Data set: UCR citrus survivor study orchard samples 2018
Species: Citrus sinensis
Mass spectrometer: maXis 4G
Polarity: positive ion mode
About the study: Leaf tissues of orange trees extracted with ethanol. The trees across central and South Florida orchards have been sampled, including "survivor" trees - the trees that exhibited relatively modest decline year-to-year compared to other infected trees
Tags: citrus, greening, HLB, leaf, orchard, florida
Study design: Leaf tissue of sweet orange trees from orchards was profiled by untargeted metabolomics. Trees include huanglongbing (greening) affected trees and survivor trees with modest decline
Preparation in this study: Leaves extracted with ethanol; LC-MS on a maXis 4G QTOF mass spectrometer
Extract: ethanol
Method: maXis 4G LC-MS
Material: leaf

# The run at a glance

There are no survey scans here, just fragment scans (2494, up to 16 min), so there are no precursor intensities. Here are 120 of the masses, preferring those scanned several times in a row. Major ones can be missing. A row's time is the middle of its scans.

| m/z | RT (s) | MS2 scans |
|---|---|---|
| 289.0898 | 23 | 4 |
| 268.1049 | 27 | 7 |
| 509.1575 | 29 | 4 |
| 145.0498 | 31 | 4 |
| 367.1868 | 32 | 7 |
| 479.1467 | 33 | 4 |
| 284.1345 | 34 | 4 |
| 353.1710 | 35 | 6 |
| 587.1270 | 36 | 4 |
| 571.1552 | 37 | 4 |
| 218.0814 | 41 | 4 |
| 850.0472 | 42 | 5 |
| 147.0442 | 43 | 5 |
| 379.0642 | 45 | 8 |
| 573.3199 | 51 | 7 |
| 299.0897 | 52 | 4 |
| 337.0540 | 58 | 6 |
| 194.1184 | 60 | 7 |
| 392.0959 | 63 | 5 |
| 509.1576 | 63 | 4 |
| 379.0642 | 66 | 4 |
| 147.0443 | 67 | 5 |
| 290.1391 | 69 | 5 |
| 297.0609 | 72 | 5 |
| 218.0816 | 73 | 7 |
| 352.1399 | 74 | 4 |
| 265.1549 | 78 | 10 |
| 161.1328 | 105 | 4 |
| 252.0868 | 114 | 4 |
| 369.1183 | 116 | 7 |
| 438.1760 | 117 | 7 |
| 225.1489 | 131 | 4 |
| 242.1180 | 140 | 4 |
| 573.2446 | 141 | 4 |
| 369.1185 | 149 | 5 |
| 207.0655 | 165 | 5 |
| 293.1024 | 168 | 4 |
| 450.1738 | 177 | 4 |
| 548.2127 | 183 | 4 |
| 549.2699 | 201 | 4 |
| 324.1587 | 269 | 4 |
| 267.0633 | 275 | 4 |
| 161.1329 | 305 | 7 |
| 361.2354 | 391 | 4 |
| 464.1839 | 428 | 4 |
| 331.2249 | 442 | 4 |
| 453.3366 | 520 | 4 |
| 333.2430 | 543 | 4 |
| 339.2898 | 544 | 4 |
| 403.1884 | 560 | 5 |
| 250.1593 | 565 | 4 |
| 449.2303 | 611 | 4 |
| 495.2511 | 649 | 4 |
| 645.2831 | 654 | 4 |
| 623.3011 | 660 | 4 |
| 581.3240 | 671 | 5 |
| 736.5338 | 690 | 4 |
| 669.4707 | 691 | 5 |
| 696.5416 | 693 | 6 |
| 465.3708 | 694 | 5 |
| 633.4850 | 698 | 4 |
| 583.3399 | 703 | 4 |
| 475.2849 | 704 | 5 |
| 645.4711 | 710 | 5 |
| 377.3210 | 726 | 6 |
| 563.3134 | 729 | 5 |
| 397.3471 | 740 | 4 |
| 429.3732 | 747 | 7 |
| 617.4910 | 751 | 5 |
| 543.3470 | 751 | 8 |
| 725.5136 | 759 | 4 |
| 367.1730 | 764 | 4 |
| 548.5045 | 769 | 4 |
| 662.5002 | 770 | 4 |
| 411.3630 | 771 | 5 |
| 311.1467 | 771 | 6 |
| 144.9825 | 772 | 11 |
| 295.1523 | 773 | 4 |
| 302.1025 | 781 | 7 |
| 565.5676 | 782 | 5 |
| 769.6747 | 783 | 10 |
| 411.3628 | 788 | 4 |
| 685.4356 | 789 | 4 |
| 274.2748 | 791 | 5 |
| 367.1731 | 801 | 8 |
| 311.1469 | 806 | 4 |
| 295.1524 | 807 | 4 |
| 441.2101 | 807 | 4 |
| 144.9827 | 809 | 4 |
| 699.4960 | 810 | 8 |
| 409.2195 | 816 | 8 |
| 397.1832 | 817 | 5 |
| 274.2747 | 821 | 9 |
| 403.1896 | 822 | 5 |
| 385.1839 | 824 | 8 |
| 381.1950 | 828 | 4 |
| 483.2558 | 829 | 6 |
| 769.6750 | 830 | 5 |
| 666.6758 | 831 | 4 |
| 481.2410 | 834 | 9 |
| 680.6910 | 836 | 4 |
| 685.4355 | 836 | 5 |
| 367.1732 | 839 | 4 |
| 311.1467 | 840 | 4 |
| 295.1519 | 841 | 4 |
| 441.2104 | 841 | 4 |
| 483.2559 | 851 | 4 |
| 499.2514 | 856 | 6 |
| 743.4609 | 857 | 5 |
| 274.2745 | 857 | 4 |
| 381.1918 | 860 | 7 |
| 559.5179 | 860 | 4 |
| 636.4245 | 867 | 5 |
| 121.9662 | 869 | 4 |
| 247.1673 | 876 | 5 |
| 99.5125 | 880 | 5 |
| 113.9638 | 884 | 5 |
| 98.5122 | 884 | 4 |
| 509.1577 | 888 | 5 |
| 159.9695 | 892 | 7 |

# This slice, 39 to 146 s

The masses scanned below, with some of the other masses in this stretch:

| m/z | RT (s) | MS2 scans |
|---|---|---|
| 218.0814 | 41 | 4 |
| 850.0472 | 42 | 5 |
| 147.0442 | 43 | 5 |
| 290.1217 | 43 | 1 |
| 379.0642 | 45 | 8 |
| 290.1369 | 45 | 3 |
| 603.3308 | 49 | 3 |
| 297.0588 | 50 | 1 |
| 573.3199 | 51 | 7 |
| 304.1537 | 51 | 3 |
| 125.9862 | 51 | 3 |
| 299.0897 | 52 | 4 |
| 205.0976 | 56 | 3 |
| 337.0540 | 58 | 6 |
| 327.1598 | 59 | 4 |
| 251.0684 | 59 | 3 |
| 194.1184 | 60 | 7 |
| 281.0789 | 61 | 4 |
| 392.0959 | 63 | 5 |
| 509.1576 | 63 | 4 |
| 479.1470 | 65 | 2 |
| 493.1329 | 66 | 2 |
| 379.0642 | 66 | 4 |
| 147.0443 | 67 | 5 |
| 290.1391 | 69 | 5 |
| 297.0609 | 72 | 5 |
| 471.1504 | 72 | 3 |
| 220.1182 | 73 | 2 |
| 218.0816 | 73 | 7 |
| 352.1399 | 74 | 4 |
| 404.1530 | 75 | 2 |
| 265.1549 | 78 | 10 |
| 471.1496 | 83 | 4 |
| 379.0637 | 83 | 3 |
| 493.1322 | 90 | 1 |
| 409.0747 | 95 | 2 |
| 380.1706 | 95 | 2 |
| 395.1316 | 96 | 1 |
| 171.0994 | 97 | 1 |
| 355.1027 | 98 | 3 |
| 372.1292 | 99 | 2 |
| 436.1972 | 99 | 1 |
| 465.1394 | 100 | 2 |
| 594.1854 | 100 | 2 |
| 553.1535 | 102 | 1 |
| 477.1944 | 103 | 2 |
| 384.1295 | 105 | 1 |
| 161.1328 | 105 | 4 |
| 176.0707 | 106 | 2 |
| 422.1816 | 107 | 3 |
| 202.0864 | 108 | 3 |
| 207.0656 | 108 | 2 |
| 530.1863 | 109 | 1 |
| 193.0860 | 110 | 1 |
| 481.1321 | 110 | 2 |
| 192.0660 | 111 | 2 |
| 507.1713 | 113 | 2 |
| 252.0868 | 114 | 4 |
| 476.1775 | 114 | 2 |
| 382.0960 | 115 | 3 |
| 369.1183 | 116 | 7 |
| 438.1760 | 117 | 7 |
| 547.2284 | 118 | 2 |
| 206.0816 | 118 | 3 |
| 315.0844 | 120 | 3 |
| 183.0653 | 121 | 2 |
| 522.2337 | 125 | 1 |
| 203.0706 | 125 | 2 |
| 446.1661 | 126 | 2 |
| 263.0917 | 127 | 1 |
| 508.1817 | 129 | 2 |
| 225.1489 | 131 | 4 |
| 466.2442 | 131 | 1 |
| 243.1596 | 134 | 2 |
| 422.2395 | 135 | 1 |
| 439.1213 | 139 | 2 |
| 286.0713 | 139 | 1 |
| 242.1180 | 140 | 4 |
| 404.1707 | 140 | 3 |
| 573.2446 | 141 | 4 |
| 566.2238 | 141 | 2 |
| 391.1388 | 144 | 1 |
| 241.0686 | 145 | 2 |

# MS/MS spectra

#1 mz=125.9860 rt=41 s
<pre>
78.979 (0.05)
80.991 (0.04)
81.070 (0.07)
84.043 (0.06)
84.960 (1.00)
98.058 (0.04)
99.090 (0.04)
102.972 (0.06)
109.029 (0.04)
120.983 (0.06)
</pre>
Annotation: Likely calcium adduct ion: CaC3H4NO2+. (p = 0.65)

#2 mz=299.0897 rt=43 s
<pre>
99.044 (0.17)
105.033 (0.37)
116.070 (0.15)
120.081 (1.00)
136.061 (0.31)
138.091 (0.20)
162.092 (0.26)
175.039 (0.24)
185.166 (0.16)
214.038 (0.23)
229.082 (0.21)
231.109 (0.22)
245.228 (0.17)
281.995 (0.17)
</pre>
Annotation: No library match. Formula: undetermined. Small ions: 138.091 C8H12NO+, 136.061 C5H6N5+, 120.081 C8H10N+, 116.070 C5H10NO2+, 99.044 C5H7O2+. Often a marker: 136.061 (protonated adenine), 120.081 (phenylalanine immonium); isomers are possible.

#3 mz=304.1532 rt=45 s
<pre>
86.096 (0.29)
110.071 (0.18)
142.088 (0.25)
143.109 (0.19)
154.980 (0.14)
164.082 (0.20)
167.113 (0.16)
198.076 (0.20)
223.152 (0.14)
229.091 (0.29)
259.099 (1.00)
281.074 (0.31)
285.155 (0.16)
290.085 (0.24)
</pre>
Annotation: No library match. Formula: undetermined. Small ions: 110.071 C5H8N3+, 86.096 C5H12N+. Often a marker: 110.071 (histidine immonium), 86.096 (leucine or isoleucine immonium); isomers are possible.

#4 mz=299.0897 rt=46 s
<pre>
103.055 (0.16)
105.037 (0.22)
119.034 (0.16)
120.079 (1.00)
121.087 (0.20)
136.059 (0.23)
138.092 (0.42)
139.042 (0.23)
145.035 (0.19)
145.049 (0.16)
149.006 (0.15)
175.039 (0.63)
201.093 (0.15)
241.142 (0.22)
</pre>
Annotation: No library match. Formula: undetermined. Small ions: 138.092 C8H12NO+, 119.034 C4H7O4+.

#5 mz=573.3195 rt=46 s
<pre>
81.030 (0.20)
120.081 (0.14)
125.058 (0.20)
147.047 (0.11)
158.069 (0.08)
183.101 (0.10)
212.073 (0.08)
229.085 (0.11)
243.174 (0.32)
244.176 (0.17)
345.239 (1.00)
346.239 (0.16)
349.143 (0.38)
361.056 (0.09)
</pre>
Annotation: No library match. Formula: undetermined. Small ions: 120.081 C8H10N+.

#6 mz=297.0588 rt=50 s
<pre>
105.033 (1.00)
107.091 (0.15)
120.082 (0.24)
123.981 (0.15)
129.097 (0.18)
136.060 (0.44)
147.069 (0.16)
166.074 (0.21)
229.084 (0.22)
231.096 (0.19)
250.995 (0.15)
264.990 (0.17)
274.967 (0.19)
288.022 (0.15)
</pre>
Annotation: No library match. Formula: undetermined.

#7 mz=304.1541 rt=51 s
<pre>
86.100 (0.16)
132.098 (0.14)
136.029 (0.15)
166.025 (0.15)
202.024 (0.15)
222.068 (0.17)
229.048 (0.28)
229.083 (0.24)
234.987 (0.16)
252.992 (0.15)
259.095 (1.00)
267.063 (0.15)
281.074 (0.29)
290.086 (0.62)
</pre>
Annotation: Ion formula probably C17H22NO4+. A better scan would help confirm this. Some main peaks are unassigned, so the spectrum may be mixed.

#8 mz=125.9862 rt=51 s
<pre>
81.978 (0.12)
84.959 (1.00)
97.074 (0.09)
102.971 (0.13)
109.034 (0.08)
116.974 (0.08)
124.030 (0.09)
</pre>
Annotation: Likely calcium adduct ion: CaC3H4NO2+. (p = 0.65)

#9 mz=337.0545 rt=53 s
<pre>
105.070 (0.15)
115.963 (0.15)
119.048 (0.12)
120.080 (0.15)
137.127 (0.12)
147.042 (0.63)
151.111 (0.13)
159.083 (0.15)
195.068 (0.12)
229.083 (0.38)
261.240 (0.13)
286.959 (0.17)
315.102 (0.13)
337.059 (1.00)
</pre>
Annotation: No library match. Formula: undetermined. Small ions: 120.080 C8H10N+, 105.070 C8H9+. Often a marker: 120.080 (phenylalanine immonium); isomers are possible.

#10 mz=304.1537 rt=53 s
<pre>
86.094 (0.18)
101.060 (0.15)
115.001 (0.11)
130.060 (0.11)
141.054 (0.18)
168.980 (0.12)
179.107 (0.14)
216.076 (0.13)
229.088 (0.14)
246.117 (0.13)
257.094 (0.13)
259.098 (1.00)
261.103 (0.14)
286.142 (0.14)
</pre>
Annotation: Ion formula probably C17H22NO4+. A better scan would help confirm this.

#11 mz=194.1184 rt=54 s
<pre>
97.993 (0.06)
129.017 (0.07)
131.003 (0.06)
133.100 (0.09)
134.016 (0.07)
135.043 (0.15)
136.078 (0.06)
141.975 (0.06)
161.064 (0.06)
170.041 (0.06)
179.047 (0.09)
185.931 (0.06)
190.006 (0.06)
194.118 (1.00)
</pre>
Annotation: Ion formula probably C11H16NO2+. A better scan would help confirm this.

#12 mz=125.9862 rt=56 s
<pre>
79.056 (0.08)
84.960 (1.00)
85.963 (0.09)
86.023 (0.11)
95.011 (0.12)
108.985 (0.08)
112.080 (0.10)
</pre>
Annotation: Likely inorganic or metal-containing ion. A better scan would help confirm this. (p = 0.77)

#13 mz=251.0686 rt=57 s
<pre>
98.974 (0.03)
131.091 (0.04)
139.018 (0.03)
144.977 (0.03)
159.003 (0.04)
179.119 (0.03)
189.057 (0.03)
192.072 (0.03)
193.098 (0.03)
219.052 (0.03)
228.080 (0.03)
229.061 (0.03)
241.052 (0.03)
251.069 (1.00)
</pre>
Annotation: Ion formula probably C14H12NaO3+. This ion alone may not settle the call.

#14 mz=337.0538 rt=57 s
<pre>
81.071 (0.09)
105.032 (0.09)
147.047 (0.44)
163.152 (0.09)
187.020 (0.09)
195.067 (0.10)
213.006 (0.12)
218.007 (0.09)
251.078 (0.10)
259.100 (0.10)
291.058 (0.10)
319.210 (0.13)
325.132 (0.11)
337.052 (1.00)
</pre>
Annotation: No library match. Formula: undetermined.

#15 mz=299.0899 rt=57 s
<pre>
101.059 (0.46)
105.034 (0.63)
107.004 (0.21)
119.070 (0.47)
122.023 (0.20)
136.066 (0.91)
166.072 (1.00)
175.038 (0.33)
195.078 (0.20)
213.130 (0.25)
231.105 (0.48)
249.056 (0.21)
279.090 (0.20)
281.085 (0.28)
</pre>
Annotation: Ion formula probably C15H16NaO5+. A better scan would help confirm this. Some main peaks are unassigned, so the spectrum may be mixed.

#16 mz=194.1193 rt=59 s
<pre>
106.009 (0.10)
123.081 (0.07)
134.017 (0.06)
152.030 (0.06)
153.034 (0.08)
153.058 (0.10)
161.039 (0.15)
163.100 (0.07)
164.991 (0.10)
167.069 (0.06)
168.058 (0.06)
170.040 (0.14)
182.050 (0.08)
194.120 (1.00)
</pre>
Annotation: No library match. Formula: undetermined. Small ions: 123.081 C8H11O+.

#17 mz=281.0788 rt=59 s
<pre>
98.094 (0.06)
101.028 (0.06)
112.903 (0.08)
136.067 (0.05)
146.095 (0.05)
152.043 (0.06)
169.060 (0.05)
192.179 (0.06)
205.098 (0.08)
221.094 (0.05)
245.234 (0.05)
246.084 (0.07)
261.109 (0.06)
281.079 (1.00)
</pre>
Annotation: Ion formula probably C15H14NaO4+. A better scan would help confirm this.

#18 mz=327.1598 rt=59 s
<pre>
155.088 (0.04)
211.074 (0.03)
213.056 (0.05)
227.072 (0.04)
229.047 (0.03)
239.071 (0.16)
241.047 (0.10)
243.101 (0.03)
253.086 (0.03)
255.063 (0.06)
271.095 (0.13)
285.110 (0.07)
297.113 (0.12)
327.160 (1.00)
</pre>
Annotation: The ion is C20H23O4+. A better scan would help confirm this.

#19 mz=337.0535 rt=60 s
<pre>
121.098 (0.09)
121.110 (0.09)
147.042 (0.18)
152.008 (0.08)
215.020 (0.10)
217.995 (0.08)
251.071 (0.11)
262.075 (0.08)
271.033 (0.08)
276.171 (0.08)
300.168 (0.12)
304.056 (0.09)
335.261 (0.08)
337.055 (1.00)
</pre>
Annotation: Ion formula probably C13H14NaO9+. A better scan would help confirm this.

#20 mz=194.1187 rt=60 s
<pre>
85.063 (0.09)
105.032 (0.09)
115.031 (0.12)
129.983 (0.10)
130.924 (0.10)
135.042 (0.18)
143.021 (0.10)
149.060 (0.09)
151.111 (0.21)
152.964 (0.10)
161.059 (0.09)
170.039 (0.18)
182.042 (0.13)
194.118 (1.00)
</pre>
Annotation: Ion formula probably C11H16NO2+. A better scan would help confirm this.

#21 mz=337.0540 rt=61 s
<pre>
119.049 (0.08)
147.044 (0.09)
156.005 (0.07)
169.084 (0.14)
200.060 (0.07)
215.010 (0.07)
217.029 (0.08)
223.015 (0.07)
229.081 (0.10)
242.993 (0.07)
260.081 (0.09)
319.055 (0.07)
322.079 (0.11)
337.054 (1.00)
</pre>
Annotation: Ion formula probably C13H14NaO9+. A better scan would help confirm this.

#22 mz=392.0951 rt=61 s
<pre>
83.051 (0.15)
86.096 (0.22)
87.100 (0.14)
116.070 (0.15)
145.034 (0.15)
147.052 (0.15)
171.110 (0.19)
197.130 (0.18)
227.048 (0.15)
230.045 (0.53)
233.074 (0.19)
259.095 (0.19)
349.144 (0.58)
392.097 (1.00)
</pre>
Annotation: Ion formula probably C16H19NNaO9+. A better scan would help confirm this.

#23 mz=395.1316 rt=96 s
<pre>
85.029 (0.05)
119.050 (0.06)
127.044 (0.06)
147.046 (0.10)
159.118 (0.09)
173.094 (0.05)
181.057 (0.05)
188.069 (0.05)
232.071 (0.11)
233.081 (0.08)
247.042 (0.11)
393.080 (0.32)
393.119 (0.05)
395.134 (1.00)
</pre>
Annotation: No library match. Formula: undetermined. Small ions: 85.029 C4H5O2+.

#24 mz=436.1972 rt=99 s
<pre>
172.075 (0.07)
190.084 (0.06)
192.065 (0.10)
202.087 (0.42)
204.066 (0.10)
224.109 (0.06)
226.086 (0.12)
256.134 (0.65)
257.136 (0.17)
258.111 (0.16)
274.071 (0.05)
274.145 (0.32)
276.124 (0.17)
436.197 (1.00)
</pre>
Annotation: C22H30NO8+; most likely C22H29NO8 as [M+H]+. No structure assigned. (p = 0.95)

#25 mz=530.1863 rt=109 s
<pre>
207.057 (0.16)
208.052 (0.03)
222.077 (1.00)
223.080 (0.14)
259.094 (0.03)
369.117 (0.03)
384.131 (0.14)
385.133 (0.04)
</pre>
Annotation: C23H32NO13+; most likely C23H31NO13 as [M+H]+. No structure assigned. (p = 0.75)

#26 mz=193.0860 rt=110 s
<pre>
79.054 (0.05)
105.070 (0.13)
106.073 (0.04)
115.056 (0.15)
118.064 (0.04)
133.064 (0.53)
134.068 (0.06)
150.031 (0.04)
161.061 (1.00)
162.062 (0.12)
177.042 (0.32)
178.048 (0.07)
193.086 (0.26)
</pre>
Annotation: Ion formula probably C11H13O3+. The call may need more than this one scan.

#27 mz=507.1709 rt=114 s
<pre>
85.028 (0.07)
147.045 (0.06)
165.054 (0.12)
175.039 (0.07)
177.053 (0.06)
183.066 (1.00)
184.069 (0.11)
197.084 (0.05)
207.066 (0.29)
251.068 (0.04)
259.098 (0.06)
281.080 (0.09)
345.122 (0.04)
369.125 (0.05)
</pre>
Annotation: C21H31O14+; most likely C21H30O14 as [M+H]+. No structure assigned. (p = 0.98) Likely class: Organooxygen compounds.

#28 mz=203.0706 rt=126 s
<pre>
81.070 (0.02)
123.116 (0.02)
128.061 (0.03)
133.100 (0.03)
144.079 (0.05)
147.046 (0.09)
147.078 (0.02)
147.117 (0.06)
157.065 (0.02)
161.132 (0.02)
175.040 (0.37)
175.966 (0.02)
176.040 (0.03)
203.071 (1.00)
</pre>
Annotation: The ion is C12H11O3+. (p = 0.90).
Possible structures for C12H10O3 [M+H]+ (probability):
  7-hydroxy-8-prop-2-enylchromen-2-one, C=CCc1c(O)ccc2ccc(=O)oc12 0.13
  6-hydroxy-5-prop-2-enylchromen-2-one, C=CCc1c(O)ccc2oc(=O)ccc12 0.06
  7-hydroxy-3-prop-2-enylchromen-2-one, C=CCc1cc2ccc(O)cc2oc1=O 0.04
  other 0.77

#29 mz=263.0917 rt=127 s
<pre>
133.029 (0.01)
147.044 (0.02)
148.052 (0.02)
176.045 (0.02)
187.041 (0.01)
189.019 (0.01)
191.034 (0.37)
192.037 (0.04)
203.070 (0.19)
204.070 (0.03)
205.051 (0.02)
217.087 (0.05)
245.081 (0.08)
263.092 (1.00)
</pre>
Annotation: The ion is C14H15O5+. (p = 1.00)

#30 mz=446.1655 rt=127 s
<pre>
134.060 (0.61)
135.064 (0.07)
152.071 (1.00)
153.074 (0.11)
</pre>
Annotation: C19H28NO11+; most likely C19H27NO11 as [M+H]+. No structure assigned. (p = 0.97).
Possible structures for C19H27NO11 [M+H]+ (probability):
  Lucuminamide, NC(=O)C(OC1OC(COC2OCC(O)C(O)C2O)C(O)C(O)C1O)c1ccccc1 0.07
  CNc1ccccc1C(=O)OC1OC(COC2OCC(O)C(O)C2O)C(O)C(O)C1O (in silico) 0.05
  CNc1ccccc1C(=O)OC1OC(COC2OCC(O)(CO)C2O)C(O)C(O)C1O (in silico) 0.03
  other 0.85

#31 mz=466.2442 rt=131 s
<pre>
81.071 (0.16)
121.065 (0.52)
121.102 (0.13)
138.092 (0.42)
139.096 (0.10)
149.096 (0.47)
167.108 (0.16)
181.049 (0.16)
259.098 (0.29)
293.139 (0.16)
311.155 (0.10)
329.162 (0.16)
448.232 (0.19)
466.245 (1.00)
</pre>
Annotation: C24H36NO8+; most likely C24H35NO8 as [M+H]+. No structure assigned. (p = 0.91)

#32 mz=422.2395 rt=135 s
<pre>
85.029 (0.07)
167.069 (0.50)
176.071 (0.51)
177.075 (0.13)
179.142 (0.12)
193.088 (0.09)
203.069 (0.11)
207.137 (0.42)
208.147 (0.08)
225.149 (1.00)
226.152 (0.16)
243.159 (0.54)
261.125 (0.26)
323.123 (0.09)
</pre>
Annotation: Ion formula probably C19H36NO9+. (p = 0.61)

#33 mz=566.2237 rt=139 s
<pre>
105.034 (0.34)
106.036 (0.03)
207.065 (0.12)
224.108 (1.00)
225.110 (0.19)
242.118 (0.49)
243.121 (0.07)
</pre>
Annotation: The ion is C27H36NO12+. (p = 0.92)

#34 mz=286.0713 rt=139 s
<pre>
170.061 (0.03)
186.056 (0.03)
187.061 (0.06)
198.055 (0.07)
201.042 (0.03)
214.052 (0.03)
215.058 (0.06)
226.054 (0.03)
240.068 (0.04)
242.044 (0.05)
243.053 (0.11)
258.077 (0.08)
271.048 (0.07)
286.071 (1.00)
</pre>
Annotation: C15H12NO5+; most likely C15H11NO5 as [M+H]+. No structure assigned. (p = 0.94).
Possible structures for C15H11NO5 [M+H]+ (probability):
  COC1=CC(=O)c2c(c(O)c3cc(C)[nH]cc-3c2=O)C1=O 0.19
  1-(7-methoxy-4-methyl-2-oxochromen-6-yl)pyrrole-2,5-dione, COc1cc2oc(=O)cc(C)c2cc1N1C(=O)C=CC1=O 0.04
  COc1cccc2[nH]cc(C3=C(O)C(=O)C=C(O)C3=O)c12 0.04
  other 0.73

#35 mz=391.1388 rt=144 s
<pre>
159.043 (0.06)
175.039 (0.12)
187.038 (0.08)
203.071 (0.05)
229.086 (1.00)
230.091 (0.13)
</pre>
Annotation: The ion is C20H23O8+. (p = 0.99) Likely class: Coumarins and derivatives.

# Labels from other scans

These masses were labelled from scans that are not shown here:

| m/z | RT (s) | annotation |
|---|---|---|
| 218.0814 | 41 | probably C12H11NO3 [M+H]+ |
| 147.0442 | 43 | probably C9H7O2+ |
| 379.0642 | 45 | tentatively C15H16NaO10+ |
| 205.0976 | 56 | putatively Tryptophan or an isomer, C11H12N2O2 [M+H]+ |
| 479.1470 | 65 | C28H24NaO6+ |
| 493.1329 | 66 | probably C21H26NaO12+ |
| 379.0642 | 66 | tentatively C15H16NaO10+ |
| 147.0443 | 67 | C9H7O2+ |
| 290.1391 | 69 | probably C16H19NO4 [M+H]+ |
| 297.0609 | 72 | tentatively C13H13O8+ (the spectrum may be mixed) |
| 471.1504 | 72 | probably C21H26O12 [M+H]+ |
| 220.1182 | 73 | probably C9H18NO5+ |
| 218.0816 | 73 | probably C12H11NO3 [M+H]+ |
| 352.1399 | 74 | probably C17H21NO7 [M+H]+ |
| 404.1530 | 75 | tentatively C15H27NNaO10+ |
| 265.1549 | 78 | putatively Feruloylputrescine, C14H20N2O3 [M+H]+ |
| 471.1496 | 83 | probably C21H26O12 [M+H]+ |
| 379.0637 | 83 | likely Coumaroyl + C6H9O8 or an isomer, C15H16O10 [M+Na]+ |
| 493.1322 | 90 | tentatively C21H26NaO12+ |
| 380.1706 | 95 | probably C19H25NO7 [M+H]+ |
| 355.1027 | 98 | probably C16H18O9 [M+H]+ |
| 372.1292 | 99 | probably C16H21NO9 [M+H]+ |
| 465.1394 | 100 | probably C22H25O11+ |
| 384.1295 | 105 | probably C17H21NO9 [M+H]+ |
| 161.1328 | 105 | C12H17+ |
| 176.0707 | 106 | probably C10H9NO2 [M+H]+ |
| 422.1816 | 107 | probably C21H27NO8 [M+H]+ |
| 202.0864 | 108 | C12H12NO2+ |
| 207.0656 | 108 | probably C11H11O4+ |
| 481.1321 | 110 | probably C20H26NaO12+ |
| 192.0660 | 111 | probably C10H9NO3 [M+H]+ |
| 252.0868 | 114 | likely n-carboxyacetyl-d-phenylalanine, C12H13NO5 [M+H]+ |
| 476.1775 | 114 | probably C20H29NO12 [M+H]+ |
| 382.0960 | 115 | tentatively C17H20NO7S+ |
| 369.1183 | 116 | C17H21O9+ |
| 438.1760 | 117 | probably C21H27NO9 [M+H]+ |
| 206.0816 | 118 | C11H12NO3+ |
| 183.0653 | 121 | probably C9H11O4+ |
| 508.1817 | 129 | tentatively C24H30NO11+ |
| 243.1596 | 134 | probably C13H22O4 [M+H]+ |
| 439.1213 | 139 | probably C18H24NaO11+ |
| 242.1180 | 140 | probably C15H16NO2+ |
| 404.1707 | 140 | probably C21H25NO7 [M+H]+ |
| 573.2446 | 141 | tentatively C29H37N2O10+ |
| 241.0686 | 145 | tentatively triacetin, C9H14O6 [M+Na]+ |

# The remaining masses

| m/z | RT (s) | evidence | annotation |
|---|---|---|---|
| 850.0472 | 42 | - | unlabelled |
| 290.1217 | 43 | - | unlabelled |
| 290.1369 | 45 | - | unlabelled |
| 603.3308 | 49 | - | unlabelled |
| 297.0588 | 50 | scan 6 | unlabelled |
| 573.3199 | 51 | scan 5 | unlabelled |
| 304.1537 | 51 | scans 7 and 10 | tentatively C17H22NO4+ (the spectrum may be mixed) |
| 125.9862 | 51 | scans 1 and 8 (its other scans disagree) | probably a calcium adduct ion |
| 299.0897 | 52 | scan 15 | tentatively C15H16NaO5+ (the spectrum may be mixed) |
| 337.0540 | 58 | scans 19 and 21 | tentatively C13H14NaO9+ |
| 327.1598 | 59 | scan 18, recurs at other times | probably C20H23O4+ (perhaps background, or a peak's tail) |
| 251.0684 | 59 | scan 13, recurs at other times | tentatively C14H12NaO3+ (perhaps background, or a peak's tail) |
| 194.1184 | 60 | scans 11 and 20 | tentatively C11H16NO2+ |
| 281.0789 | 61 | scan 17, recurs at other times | tentatively C15H14NaO4+ (perhaps background, or a peak's tail) |
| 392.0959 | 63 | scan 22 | tentatively C16H19NNaO9+ |
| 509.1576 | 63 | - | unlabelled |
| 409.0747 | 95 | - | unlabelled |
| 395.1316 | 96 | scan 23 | unlabelled |
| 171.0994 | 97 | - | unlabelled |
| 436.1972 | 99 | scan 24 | probably C22H29NO8 [M+H]+ |
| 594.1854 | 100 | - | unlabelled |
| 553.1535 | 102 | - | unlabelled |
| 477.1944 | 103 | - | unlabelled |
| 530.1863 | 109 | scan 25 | probably C23H31NO13 [M+H]+ |
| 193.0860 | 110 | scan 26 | tentatively C11H13O3+ |
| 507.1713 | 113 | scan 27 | probably C21H30O14 [M+H]+ |
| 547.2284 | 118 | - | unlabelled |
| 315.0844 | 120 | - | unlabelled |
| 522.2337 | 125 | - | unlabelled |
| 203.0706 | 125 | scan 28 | C12H11O3+ |
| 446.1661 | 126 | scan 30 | probably C19H27NO11 [M+H]+ |
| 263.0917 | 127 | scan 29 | C14H15O5+ |
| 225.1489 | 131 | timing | probably [M+H-H2O]+ of the molecule that gives 243.1596 (C13H22O4) |
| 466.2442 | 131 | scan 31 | probably C24H35NO8 [M+H]+ |
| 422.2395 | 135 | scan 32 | tentatively C19H36NO9+ |
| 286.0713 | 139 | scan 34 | probably C15H11NO5 [M+H]+ |
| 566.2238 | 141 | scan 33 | C27H36NO12+ |
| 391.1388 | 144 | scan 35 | C20H23O8+ |

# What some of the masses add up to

- At 134 s, 2 masses probably come from one molecule, C13H22O4: 243.1596 [M+H]+ and 225.1489 [M+H-H2O]+.